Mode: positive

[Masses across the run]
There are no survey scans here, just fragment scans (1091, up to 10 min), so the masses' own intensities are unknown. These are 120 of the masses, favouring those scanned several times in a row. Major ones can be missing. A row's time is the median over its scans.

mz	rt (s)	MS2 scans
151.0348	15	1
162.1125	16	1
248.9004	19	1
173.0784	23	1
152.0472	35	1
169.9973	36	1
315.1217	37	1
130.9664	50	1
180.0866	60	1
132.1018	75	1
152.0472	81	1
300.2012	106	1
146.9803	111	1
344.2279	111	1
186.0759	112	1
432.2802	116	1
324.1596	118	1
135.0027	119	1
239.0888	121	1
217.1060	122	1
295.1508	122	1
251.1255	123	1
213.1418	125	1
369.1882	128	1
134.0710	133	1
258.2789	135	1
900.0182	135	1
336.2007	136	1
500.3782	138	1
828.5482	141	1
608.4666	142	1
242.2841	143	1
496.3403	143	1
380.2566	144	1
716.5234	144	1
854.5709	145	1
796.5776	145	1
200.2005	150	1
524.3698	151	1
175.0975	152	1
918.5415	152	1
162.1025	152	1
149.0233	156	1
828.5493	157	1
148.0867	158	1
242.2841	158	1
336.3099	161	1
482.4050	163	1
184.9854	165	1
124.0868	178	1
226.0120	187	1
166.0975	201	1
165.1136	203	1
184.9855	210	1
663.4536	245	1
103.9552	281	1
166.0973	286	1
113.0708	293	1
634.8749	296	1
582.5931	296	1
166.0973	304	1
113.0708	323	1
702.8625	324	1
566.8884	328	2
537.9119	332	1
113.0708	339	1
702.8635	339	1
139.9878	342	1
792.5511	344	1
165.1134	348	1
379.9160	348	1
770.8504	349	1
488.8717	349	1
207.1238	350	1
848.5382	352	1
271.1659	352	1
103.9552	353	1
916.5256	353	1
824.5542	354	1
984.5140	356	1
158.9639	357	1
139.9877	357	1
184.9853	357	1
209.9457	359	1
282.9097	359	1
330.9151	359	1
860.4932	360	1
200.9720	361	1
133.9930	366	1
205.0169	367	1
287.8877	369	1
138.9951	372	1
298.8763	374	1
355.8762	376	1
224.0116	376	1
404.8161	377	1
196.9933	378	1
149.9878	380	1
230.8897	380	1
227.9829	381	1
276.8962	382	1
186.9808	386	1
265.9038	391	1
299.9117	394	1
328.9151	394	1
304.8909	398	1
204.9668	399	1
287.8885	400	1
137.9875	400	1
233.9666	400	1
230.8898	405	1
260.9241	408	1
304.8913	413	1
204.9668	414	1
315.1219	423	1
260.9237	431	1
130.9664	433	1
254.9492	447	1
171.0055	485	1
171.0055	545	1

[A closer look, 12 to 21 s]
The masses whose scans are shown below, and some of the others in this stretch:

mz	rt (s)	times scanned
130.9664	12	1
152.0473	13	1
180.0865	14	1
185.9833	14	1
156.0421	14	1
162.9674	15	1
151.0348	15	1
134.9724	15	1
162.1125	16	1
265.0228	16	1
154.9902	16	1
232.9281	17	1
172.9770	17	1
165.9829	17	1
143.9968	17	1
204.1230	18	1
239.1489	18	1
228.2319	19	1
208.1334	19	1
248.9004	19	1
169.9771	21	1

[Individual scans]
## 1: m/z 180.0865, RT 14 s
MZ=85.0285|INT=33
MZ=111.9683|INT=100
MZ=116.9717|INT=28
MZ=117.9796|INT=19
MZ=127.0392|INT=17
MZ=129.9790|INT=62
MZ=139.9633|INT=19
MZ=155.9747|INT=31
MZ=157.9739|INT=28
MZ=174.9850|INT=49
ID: Tentative composition C6H14NO5+. Much of the strong signal is not assigned to this ion.

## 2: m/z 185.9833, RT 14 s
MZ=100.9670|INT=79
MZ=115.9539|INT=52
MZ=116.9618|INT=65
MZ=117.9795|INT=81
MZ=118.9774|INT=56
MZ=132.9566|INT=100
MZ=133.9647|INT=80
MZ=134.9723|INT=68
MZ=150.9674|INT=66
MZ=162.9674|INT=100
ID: Likely inorganic or metal-containing ion. (p = 0.80)

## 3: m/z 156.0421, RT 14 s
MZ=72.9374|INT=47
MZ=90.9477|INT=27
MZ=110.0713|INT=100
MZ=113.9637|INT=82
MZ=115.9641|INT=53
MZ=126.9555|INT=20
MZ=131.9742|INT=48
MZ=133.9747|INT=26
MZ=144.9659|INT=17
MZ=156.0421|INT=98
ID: Likely inorganic or metal-containing ion. This scan alone may not settle the call. (p = 0.78)

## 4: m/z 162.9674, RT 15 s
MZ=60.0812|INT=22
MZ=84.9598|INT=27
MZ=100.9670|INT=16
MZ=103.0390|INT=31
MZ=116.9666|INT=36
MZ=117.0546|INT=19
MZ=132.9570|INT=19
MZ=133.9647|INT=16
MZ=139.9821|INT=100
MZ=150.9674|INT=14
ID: Likely inorganic or metal-containing ion. (p = 0.80)

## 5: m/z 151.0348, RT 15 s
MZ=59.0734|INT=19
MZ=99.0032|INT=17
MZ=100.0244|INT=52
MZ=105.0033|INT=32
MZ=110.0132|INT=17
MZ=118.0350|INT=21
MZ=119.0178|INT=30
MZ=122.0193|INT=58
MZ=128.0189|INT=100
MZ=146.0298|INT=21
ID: Reads as magnesium adduct ion (MgC5H7N2O2+). (p = 0.69)

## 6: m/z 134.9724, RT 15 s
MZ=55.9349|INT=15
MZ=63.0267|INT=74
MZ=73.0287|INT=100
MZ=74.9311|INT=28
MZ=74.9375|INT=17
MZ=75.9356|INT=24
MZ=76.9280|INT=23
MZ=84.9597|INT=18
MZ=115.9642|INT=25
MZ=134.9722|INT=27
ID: Likely inorganic or metal-containing ion. (p = 0.65)

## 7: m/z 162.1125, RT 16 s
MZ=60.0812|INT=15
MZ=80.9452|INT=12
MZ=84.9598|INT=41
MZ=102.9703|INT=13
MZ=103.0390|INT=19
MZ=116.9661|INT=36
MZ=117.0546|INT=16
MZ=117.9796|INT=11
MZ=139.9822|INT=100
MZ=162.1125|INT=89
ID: Ion formula C7H16NO3+; adduct and structure open. Much of the strong signal is not assigned to this ion.

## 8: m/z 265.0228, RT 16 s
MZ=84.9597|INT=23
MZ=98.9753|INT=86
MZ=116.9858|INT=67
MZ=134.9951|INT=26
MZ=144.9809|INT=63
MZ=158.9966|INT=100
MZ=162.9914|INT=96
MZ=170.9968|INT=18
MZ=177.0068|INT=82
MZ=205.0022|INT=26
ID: Reads as calcium adduct ion (CaC7H13O8+). (p = 0.92)

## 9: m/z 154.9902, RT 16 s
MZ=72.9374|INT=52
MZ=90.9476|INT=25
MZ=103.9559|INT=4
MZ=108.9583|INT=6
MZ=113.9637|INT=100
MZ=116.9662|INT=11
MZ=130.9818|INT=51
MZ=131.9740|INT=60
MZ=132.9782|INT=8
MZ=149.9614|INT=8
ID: Likely inorganic or metal-containing ion. (p = 0.80)

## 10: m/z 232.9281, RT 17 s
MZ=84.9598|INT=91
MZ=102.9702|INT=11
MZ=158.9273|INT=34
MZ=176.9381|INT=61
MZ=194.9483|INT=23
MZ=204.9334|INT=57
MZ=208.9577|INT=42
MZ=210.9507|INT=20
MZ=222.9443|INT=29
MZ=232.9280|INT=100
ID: Likely inorganic or metal-containing ion. (p = 0.80)

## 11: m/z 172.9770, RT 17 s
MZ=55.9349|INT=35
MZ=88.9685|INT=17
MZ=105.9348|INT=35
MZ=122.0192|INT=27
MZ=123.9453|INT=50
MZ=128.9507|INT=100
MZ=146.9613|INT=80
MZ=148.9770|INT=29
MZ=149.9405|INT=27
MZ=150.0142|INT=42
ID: Likely inorganic or metal-containing ion. (p = 0.80)

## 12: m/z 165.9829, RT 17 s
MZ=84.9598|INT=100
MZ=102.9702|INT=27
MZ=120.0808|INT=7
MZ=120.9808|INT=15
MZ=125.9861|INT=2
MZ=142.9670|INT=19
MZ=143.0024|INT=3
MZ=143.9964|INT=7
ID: Likely inorganic or metal-containing ion. (p = 0.80)

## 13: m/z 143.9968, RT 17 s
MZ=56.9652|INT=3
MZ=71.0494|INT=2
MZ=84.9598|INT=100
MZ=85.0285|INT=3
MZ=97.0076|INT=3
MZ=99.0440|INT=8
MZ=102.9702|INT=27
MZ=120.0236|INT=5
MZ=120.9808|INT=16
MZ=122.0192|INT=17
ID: Likely inorganic or metal-containing ion. (p = 0.80)

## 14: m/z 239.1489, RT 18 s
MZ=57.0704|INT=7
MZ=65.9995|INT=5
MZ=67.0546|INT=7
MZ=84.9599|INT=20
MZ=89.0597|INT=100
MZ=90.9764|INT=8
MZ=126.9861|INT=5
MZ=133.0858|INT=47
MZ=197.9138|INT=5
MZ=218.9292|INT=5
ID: [M+H]+ of C10H22O6, probably pentaethylene glycol, OCCOCCOCCOCCOCCO. (p = 0.74).
Fragment ions:
  133.0858 C6H13O3+ from *CCOCCOCCO
  89.0597 C4H9O2+ from *CCOCCO
  67.0546 C5H7+
  57.0704 C4H9+
Structure candidates for C10H22O6 [M+H]+, most likely first:
  pentaethylene glycol, OCCOCCOCCOCCOCCO, p=74%
  other, p=26%

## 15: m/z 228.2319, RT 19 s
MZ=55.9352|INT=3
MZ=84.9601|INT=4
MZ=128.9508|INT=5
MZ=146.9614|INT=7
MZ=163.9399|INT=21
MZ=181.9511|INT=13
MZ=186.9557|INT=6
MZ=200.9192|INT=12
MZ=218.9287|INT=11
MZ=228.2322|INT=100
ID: Likely inorganic or metal-containing ion. (p = 0.80)

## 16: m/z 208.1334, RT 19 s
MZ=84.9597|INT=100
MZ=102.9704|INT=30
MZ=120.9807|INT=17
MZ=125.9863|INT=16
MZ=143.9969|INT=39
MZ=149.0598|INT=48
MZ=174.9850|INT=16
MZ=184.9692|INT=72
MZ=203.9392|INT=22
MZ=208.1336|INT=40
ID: Tentative composition C12H18NO2+. Much of the strong signal is not assigned to this ion.

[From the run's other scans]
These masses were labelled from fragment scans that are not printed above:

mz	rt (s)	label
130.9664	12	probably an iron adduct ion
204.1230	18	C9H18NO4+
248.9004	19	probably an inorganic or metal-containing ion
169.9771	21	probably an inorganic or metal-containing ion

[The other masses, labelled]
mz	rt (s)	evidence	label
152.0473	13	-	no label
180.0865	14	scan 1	tentatively C6H14NO5+ (the spectrum may be mixed)
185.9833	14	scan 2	probably an inorganic or metal-containing ion
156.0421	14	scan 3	probably an inorganic or metal-containing ion
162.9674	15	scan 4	probably an inorganic or metal-containing ion
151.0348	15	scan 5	probably a magnesium adduct ion
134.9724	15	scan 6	probably an inorganic or metal-containing ion
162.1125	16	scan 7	probably C7H16NO3+ (the spectrum may be mixed)
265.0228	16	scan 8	probably a calcium adduct ion
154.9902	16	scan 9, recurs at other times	probably an inorganic or metal-containing ion (perhaps background, or a peak's tail)
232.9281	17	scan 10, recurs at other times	probably an inorganic or metal-containing ion (perhaps background, or a peak's tail)
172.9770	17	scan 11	probably an inorganic or metal-containing ion
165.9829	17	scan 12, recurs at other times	probably an inorganic or metal-containing ion (perhaps background, or a peak's tail)
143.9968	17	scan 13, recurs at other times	probably an inorganic or metal-containing ion (perhaps background, or a peak's tail)
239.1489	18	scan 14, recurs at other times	likely pentaethylene glycol, C10H22O6 [M+H]+, usually a lab contaminant (perhaps background, or a peak's tail)
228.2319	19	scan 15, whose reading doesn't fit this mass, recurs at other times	no label (perhaps background, or a peak's tail)
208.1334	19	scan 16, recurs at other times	tentatively C12H18NO2+ (the spectrum may be mixed) (perhaps background, or a peak's tail)